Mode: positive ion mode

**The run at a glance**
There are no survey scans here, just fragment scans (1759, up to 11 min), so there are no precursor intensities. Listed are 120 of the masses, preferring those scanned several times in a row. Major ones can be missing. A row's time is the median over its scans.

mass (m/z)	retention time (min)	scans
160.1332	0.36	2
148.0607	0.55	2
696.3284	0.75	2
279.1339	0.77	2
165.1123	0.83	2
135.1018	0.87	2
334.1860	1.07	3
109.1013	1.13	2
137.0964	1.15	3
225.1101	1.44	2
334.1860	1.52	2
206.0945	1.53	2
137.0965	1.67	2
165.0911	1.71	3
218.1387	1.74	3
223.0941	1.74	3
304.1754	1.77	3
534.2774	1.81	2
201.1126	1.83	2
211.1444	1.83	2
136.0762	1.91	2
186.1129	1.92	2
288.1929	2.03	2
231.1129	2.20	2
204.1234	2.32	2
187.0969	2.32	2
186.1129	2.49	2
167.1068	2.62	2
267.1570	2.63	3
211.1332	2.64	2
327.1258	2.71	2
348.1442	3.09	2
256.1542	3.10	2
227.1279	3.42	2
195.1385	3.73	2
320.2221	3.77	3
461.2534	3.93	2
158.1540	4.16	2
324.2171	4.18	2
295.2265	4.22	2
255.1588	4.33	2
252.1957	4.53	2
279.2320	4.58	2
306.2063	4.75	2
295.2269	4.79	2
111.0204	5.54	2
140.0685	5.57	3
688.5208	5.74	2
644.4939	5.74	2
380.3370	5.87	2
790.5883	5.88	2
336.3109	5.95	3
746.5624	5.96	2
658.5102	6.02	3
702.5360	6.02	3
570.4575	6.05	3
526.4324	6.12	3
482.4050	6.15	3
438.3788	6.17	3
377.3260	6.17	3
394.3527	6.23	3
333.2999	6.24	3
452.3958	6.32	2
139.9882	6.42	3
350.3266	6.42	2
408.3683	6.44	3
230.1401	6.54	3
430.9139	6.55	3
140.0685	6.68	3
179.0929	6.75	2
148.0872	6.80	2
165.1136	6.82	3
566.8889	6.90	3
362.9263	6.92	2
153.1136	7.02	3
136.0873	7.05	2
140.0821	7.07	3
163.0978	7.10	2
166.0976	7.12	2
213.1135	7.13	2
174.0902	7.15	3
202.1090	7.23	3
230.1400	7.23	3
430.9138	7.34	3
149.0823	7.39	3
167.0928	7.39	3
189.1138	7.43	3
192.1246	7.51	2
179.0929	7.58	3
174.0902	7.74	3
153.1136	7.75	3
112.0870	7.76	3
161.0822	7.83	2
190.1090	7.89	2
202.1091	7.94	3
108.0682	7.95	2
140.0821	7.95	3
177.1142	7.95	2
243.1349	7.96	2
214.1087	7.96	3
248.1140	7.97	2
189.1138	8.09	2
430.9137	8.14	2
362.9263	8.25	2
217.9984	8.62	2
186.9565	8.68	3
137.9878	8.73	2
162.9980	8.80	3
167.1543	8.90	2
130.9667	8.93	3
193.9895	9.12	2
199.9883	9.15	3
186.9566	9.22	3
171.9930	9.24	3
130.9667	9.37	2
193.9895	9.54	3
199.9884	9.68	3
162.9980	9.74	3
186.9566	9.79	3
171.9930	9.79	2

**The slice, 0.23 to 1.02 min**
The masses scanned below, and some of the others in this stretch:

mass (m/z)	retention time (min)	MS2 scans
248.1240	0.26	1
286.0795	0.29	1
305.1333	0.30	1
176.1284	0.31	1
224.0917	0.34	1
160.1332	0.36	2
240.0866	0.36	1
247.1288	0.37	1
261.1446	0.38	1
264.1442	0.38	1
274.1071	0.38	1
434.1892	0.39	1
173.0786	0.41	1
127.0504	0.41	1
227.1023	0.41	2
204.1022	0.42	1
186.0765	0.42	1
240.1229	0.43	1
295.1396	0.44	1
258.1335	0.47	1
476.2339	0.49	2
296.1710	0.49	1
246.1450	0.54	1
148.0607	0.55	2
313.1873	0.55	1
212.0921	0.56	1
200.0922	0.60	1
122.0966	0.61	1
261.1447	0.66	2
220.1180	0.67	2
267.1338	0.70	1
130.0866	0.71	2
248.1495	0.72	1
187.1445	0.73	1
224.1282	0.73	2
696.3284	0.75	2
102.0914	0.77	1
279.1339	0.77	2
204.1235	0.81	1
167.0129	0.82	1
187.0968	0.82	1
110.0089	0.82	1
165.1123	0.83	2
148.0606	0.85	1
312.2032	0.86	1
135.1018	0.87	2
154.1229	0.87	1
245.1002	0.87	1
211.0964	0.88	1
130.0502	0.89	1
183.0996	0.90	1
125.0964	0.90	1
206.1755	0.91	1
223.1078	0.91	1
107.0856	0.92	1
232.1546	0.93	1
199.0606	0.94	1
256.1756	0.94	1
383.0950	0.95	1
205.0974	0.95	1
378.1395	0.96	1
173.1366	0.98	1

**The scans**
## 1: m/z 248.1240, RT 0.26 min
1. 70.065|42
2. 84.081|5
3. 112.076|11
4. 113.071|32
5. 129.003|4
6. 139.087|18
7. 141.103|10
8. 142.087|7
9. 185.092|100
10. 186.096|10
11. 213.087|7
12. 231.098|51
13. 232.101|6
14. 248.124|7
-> C9H17N3O5, [M+H]+: CC(NC(CCCNC(N)=O)C(=O)O)C(=O)O or an isomer (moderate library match).
Fragment ions:
  248.124: C9H18N3O5+ (precursor)
  231.098: C9H15N2O5+ (loss of NH3)
  213.087: C9H13N2O4+ (loss of H2O + NH3)
  185.092: C8H13N2O3+ (loss of CH5NO2)
  142.087: C7H12NO2+ (loss of C2H6N2O3)
  141.103: C7H13N2O+ (loss of C2H5NO4)
  139.087: C7H11N2O+ (loss of C2H7NO4)
  113.071: C5H9N2O+ (loss of C4H9NO4)
  70.065: C4H8N+ (loss of C5H10N2O5)

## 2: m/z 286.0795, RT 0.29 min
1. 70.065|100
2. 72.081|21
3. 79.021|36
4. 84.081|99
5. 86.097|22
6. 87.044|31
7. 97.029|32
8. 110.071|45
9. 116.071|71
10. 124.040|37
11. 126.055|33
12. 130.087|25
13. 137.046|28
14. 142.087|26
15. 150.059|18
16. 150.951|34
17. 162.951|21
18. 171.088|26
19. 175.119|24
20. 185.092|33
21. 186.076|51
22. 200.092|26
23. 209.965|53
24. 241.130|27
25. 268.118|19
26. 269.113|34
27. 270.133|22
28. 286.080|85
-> Comes out with scan 1, and together they fit one molecule, C9H17N3O5, as [M+H]+ there and [M+K]+ here. From this scan alone: Fragments with one fitting formula: 171.088 C6H11N4O2+, 137.046 C5H5N4O+, 130.087 C6H12NO2+, 126.055 C6H8NO2+, 124.040 C6H6NO2+, 116.071 C5H10NO2+, 110.071 C5H8N3+, 97.029 C5H5O2+, 87.044 C4H7O2+, 84.081 C5H10N+, 72.081 C4H10N+, 70.065 C4H8N+. Commonly read as 110.071 (histidine immonium), 84.081 (lysine or pipecolate immonium), 70.065 (proline immonium), though other structures fit. Formula: undetermined. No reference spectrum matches.

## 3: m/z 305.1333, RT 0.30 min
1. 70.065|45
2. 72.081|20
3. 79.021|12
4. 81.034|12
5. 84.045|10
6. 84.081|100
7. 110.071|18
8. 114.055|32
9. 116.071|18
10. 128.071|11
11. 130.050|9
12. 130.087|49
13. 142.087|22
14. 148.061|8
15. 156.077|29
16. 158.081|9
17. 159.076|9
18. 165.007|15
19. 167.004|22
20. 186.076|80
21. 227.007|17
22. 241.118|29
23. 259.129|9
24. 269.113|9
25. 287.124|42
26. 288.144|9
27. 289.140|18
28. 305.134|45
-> C12H21N2O7+; most likely C12H20N2O7 as [M+H]+. No structure assigned. Estimated probability 0.89. Class: Carboxylic acids and derivatives.
Fragment ions:
  305.134: C12H21N2O7+ (precursor)
  287.124: C12H19N2O6+ (loss of H2O)
  269.113: C12H17N2O5+ (loss of 2 H2O)
  259.129: C11H19N2O5+ (loss of CH2O2)
  241.118: C11H17N2O4+ (loss of CH2O2 + H2O)
  186.076: C8H12NO4+ (loss of C4H9NO3)
  159.076: C6H11N2O3+ (loss of C6H10O4)
  148.061: C5H10NO4+ (loss of C7H11NO3)
  142.087: C7H12NO2+ (loss of C5H9NO5)
  130.087: C6H12NO2+ (loss of C6H9NO5)
  130.050: C5H8NO3+ (loss of C7H13NO4)
  128.071: C6H10NO2+ (loss of C6H11NO5)
  116.071: C5H10NO2+ (loss of C7H11NO5)
  114.055: C5H8NO2+ (loss of C7H13NO5)
  84.081: C5H10N+
  84.045: C4H6NO+
  81.034: C5H5O+
  72.081: C4H10N+
  70.065: C4H8N+

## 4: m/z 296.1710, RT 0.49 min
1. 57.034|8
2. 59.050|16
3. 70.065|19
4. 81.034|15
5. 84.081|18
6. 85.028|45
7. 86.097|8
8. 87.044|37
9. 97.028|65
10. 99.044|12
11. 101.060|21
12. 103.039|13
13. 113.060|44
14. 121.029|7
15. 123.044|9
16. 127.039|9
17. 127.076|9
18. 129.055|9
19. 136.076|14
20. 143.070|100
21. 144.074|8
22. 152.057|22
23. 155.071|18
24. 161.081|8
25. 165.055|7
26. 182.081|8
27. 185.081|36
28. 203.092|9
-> C12H26NO7+; most likely C12H22O7 as [M+NH4]+. No structure assigned. Estimated probability 0.88.
Fragment ions:
  203.092: C9H15O5+
  185.081: C9H13O4+
  182.081: C9H12NO3+
  165.055: C9H9O3+
  161.081: C7H13O4+ (loss of C5H13NO3)
  155.071: C8H11O3+
  143.070: C7H11O3+
  129.055: C6H9O3+
  127.076: C7H11O2+
  127.039: C6H7O3+
  123.044: C7H7O2+
  121.029: C7H5O2+
  113.060: C6H9O2+
  103.039: C4H7O3+ (loss of C8H19NO4)
  101.060: C5H9O2+ (loss of C7H17NO5)
  99.044: C5H7O2+
  97.028: C5H5O2+
  87.044: C4H7O2+
  85.028: C4H5O2+
  81.034: C5H5O+
  59.050: C3H7O+
  57.034: C3H5O+

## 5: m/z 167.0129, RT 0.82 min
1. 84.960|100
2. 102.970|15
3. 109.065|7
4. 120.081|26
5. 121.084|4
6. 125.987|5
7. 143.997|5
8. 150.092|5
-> Reads as calcium adduct ion (CaC5H7N2O2+). Estimated probability 0.54.

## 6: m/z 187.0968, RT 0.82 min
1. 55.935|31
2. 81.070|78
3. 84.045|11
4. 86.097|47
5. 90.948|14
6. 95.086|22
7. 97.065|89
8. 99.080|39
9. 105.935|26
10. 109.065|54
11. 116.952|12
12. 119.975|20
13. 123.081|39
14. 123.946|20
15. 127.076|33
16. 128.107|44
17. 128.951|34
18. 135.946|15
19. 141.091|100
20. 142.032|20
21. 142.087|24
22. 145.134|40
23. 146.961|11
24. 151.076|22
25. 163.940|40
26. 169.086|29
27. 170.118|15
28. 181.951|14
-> Neutral losses: H2O to 169.086, CH2O2 to 141.091, C2H4O2 to 127.076, CH2O2 + H2O to 123.081. Fragments with one fitting formula: 142.087 C7H12NO2+, 141.091 C8H13O2+, 127.076 C7H11O2+, 123.081 C8H11O+, 109.065 C7H9O+, 99.080 C6H11O+, 97.065 C6H9O+, 95.086 C7H11+, 81.070 C6H9+. Formula: undetermined. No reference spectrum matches.

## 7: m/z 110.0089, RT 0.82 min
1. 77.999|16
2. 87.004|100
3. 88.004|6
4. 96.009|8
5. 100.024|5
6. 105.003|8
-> Reads as magnesium adduct ion (MgC3H4NO2+). Estimated probability 0.94.

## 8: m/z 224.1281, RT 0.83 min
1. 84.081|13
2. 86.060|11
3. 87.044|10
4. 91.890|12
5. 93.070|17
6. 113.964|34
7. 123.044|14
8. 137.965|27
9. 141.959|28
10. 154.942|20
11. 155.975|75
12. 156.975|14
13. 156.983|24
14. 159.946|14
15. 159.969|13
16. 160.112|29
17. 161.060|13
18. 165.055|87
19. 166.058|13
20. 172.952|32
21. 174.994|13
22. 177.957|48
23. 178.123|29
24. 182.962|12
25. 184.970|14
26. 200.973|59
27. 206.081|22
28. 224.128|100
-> Ion formula C12H18NO3+; adduct and structure open. Some main peaks are unassigned, so the spectrum may be mixed.

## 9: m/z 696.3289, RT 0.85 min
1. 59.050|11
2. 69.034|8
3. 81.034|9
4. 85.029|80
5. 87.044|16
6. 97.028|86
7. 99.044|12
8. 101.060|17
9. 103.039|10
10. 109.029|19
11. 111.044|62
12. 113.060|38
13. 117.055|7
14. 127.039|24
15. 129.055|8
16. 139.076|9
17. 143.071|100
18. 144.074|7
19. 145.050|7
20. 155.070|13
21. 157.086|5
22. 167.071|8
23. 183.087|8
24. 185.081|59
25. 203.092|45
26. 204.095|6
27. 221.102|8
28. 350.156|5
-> C27H54NO19+; most likely C27H50O19 as [M+NH4]+. No structure assigned. Estimated probability 0.80.
Fragment ions:
  221.102: C9H17O6+
  203.092: C9H15O5+
  185.081: C9H13O4+
  183.087: C6H15O6+
  167.071: C9H11O3+
  157.086: C8H13O3+
  155.070: C8H11O3+
  145.050: C6H9O4+
  143.071: C7H11O3+
  139.076: C8H11O2+
  129.055: C6H9O3+
  127.039: C6H7O3+
  117.055: C5H9O3+
  113.060: C6H9O2+
  111.044: C6H7O2+
  109.029: C6H5O2+
  103.039: C4H7O3+
  101.060: C5H9O2+
  99.044: C5H7O2+
  97.028: C5H5O2+
  87.044: C4H7O2+
  85.029: C4H5O2+
  81.034: C5H5O+
  69.034: C4H5O+
  59.050: C3H7O+

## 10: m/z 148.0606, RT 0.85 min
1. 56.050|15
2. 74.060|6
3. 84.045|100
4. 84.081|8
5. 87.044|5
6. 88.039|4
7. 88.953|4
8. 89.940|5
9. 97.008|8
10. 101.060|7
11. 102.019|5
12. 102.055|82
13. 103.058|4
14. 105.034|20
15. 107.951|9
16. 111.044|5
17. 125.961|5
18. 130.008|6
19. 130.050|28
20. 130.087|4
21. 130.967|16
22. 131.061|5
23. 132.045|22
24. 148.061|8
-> [M+H]+ of C5H9NO4, probably glutamic acid, NC(CCC(=O)O)C(=O)O. Estimated probability 0.89. Class: Carboxylic acids and derivatives.
Candidates for C5H9NO4 [M+H]+, with the chance of each:
  glutamic acid, NC(CCC(=O)O)C(=O)O 89%
  something else 11%
Fragment ions:
  148.061: C5H10NO4+ (precursor)
  130.050: C5H8NO3+ (loss of H2O)
  102.055: C4H8NO2+ (loss of CH2O2)
  102.019: C3H4NO3+ (loss of C2H6O)
  88.039: C3H6NO2+ (loss of C2H4O2)
  87.044: C4H7O2+ (loss of CH3NO2)
  84.045: C4H6NO+ (loss of CH2O2 + H2O)
  74.060: C3H8NO+ (loss of C2H2O3)
  56.050: C3H6N+ (loss of C2H4O4)

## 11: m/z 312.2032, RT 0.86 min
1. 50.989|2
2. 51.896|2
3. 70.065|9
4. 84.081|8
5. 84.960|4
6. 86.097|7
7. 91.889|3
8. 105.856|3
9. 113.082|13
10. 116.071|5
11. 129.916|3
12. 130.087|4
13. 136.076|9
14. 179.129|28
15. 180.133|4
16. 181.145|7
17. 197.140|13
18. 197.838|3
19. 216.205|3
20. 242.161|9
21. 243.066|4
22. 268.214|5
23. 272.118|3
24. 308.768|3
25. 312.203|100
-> Neutral losses: CO2 to 268.214. Fragments with one fitting formula: 136.076 C8H10NO+, 113.082 C4H9N4+, 86.097 C5H12N+, 84.081 C5H10N+, 70.065 C4H8N+. Commonly read as 136.076 (tyrosine immonium), 86.097 (leucine or isoleucine immonium), 84.081 (lysine or pipecolate immonium), though other structures fit. Formula candidates: C14H26N5O3+ 0.32. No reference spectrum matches.

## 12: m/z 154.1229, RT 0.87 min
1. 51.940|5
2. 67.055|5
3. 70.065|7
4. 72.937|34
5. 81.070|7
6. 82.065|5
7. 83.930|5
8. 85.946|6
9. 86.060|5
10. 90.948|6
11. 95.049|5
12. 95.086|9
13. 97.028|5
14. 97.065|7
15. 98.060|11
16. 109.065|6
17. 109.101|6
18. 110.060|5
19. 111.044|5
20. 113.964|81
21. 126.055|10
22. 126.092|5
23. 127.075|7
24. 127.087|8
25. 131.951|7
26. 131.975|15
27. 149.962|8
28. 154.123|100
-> Best ion formula, uncertain: C9H16NO+. This scan alone may not settle the call.

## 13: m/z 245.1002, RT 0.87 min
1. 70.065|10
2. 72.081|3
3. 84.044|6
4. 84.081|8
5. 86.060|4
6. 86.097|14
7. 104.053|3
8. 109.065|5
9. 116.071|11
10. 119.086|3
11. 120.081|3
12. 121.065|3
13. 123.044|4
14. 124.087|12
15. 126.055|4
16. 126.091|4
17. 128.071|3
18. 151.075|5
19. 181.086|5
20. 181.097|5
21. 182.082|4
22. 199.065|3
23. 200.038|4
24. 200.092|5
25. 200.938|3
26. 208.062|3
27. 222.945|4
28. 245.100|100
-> Best ion formula, uncertain: C14H14NO3+. What was isolated is the M+1 isotope of that ion.

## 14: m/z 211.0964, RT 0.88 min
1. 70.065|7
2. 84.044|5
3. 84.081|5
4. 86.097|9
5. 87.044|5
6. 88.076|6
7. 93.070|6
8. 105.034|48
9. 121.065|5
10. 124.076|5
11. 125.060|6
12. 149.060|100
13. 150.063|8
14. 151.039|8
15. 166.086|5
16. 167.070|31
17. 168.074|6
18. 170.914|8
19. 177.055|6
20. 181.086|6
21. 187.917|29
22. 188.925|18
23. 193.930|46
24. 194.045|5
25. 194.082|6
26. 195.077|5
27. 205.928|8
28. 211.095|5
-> C11H15O4+; most likely C11H14O4 as [M+H]+. No structure assigned. Estimated probability 0.79.
Candidates for C11H14O4 [M+H]+, with the chance of each:
  2-(2-Hydroxyethoxy)ethyl benzoate, O=C(OCCOCCO)c1ccccc1 36%
  something else 64%
Fragment ions:
  211.095: C11H15O4+ (precursor)
  181.086: C10H13O3+ (loss of CH2O)
  177.055: C10H9O3+
  167.070: C9H11O3+ (loss of C2H4O)
  151.039: C8H7O3+ (loss of C3H8O)
  149.060: C9H9O2+ (loss of C2H6O2)
  125.060: C7H9O2+ (loss of C4H6O2)
  121.065: C8H9O+ (loss of C3H6O3)
  105.034: C7H5O+ (loss of C4H10O3)
  93.070: C7H9+ (loss of C4H6O4)
  87.044: C4H7O2+ (loss of C7H8O2)

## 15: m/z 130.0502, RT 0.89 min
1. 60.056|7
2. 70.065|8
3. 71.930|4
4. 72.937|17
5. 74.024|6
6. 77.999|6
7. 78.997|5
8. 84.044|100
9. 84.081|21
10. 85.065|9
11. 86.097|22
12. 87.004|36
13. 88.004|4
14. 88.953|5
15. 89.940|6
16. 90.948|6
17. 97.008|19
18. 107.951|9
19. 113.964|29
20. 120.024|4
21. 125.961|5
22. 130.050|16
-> Ion formula C5H8NO3+; adduct and structure open. Some main peaks are unassigned, so the spectrum may be mixed.

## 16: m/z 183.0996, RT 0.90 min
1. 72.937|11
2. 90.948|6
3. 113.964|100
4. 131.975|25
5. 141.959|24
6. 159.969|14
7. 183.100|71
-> Reads as inorganic or metal-containing ion. Estimated probability 0.80.

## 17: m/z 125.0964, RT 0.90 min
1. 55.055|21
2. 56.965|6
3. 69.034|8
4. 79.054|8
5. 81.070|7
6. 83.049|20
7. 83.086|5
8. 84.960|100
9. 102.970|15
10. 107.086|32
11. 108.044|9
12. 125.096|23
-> C8H13O+; most likely C8H12O as [M+H]+. No structure assigned. Some main peaks are unassigned, so the spectrum may be mixed.

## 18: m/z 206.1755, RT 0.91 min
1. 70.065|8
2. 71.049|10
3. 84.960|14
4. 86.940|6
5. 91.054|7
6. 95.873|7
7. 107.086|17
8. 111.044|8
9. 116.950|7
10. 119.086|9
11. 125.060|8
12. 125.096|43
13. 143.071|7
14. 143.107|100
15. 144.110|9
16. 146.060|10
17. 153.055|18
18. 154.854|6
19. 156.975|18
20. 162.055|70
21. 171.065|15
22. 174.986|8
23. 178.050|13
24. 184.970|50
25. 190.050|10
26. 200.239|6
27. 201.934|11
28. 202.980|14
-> C10H24NO3+; most likely C10H20O3 as [M+NH4]+. No structure assigned. Some main peaks are unassigned, so the spectrum may be mixed.

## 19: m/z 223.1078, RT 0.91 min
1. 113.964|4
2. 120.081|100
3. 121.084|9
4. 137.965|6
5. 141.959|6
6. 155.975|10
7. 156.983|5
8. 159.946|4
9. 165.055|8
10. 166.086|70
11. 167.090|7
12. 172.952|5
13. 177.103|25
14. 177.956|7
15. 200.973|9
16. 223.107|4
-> Likely Glycyl-phenylalanine, NCC(=O)NC(Cc1ccccc1)C(=O)O or a close isomer (C11H14N2O3, [M+H]+). Estimated probability 0.87. Class: Carboxylic acids and derivatives.
Fragment ions:
  223.107: C11H15N2O3+ (precursor)
  177.103: C10H13N2O+ (loss of CH2O2)
  166.086: C9H12NO2+ (loss of C2H3NO)
  165.055: C9H9O3+ (loss of C2H6N2)
  120.081: C8H10N+ (loss of C3H5NO3)

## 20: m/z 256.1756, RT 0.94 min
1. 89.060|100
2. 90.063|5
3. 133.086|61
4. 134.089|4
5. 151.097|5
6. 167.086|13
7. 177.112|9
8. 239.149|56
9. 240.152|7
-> [M+NH4]+ of C10H22O6, probably pentaethylene glycol, OCCOCCOCCOCCOCCO. Estimated probability 0.90. Class: Organooxygen compounds.
Candidates for C10H22O6 [M+NH4]+, with the chance of each:
  pentaethylene glycol, OCCOCCOCCOCCOCCO 90%
  something else 10%
Fragment ions:
  239.149: C10H23O6+ (loss of NH3)
  177.112: C8H17O4+ from *CCOCCOCCOCCO
  151.097: C6H15O4+ from *OCCOCCOCCO
  133.086: C6H13O3+ from *CCOCCOCCO
  89.060: C4H9O2+ from *CCOCCO

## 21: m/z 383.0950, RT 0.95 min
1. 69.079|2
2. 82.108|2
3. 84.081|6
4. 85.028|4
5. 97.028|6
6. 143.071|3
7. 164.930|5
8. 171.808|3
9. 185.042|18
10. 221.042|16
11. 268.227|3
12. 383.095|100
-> Neutral losses: C6H10O5 to 221.042. Fragments with one fitting formula: 143.071 C7H11O3+, 97.028 C5H5O2+, 85.028 C4H5O2+, 84.081 C5H10N+. Commonly read as 84.081 (lysine or pipecolate immonium), though other structures fit. Formula: undetermined. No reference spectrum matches.

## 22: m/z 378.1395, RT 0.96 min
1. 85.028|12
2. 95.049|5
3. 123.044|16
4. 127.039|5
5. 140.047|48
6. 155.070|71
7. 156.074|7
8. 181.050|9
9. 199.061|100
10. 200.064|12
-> Glucosyringic acid, COc1cc(C(=O)O)cc(OC)c1OC1OC(CO)C(O)C(O)C1O or a close isomer (C15H20O10, [M+NH4]+). Estimated probability 0.93. Class: Tannins.
Candidates for C15H20O10 [M+NH4]+, with the chance of each:
  Glucosyringic acid, COc1cc(C(=O)O)cc(OC)c1OC1OC(CO)C(O)C(O)C1O 40%
  Benzoic acid + 1O, 2MeO, O-Hex, COc1cc(C(=O)OC2OC(CO)C(O)C(O)C2O)cc(OC)c1O 12%
  something else 48%
Fragment ions:
  199.061: C9H11O5+ (loss of C6H13NO5)
  181.050: C9H9O4+ (loss of C6H15NO6)
  155.070: C8H11O3+
  140.047: C7H8O3+•
  127.039: C6H7O3+
  123.044: C7H7O2+
  95.049: C6H7O+
  85.028: C4H5O2+

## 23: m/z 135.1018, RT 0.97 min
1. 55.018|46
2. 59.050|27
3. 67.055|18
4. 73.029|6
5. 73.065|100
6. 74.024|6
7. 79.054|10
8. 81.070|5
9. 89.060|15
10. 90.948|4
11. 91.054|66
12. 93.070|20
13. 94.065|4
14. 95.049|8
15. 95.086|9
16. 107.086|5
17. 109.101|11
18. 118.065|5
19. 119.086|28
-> Best ion formula, uncertain: C6H15O3+. Estimated probability 0.90.
Fragment ions:
  89.060: C4H9O2+ (loss of C2H6O)
  81.070: C6H9+ (loss of 3 H2O)
  73.065: C4H9O+ (loss of C2H6O2)
  73.029: C3H5O2+
  67.055: C5H7+
  59.050: C3H7O+ (loss of C3H8O2)
  55.018: C3H3O+

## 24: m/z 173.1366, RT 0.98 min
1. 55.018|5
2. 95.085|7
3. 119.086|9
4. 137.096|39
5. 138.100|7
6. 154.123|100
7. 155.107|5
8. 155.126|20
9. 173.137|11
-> [M+H]+ of C9H17NO2, probably gabapentin, NCC1(CC(=O)O)CCCCC1. Estimated probability 0.82. Class: Carboxylic acids and derivatives. What was isolated is the M+1 isotope of that ion.

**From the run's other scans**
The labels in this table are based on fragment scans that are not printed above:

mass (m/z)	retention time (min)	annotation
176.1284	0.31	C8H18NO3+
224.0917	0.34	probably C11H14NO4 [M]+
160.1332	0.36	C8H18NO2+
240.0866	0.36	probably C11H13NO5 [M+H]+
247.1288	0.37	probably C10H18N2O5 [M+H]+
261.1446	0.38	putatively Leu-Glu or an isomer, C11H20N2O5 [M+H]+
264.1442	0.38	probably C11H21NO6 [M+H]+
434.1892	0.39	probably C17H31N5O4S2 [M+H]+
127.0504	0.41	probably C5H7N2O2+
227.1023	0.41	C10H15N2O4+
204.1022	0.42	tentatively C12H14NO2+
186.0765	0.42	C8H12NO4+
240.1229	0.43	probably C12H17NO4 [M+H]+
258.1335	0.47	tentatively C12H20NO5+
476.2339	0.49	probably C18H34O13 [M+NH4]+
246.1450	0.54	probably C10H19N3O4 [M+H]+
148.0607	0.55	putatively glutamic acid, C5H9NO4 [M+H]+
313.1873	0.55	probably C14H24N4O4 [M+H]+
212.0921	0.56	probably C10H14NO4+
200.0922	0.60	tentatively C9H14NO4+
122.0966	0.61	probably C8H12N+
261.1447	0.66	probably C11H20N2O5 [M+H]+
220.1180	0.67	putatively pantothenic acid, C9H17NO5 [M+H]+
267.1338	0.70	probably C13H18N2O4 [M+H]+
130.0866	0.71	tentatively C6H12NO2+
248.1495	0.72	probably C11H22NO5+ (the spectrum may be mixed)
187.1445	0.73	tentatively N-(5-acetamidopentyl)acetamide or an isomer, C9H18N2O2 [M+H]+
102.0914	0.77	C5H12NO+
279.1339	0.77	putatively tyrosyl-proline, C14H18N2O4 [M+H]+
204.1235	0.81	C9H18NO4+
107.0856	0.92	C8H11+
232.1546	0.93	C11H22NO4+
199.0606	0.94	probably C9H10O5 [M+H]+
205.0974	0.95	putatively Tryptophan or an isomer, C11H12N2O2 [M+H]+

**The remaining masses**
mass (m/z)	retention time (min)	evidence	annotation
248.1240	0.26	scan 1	tentatively CC(NC(CCCNC(N)=O)C(=O)O)C(=O)O or an isomer, C9H17N3O5 [M+H]+
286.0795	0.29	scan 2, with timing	probably [M+K]+ of the molecule that gives 248.1240 (tentatively CC(NC(CCCNC(N)=O)C(=O)O)C(=O)O or an isomer)
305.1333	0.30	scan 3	probably C12H20N2O7 [M+H]+
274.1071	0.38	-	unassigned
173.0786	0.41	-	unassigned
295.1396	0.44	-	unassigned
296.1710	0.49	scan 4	probably C12H22O7 [M+NH4]+
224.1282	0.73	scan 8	probably C12H18NO3+ (the spectrum may be mixed)
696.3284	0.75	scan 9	probably C27H50O19 [M+NH4]+
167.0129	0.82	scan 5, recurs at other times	probably a calcium adduct ion (perhaps background, or a peak's tail)
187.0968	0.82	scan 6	unassigned
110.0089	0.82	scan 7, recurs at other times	probably a magnesium adduct ion (perhaps background, or a peak's tail)
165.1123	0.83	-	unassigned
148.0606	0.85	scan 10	likely glutamic acid, C5H9NO4 [M+H]+
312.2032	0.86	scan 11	unassigned
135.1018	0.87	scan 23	tentatively C6H15O3+
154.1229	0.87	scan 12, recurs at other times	tentatively C9H16NO+ (perhaps background, or a peak's tail)
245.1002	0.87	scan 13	perhaps an isotope peak of C14H14NO3+
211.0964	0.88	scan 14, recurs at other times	probably C11H14O4 [M+H]+ (perhaps background, or a peak's tail)
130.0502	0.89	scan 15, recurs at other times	probably C5H8NO3+ (the spectrum may be mixed) (perhaps background, or a peak's tail)
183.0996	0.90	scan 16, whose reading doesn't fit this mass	unassigned
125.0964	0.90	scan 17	probably C8H12O [M+H]+ (the spectrum may be mixed)
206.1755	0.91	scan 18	probably C10H20O3 [M+NH4]+ (the spectrum may be mixed)
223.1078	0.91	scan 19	likely Glycyl-phenylalanine or an isomer, C11H14N2O3 [M+H]+
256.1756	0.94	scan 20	likely pentaethylene glycol, C10H22O6 [M+NH4]+, usually a lab contaminant
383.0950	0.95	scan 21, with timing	probably [M+Na]+ of the molecule that gives 378.1395 (Glucosyringic acid or an isomer)
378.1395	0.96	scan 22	Glucosyringic acid or an isomer, C15H20O10 [M+NH4]+
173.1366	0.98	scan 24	perhaps an isotope peak of C9H18NO2+

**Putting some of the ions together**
- At 0.26 min, 2 masses probably come from one molecule, tentatively CC(NC(CCCNC(N)=O)C(=O)O)C(=O)O or an isomer (C9H17N3O5): 248.1240 [M+H]+ and 286.0795 [M+K]+.
- At 0.96 min, 2 masses probably come from one molecule, Glucosyringic acid or an isomer (C15H20O10): 378.1395 [M+NH4]+ and 383.0950 [M+Na]+.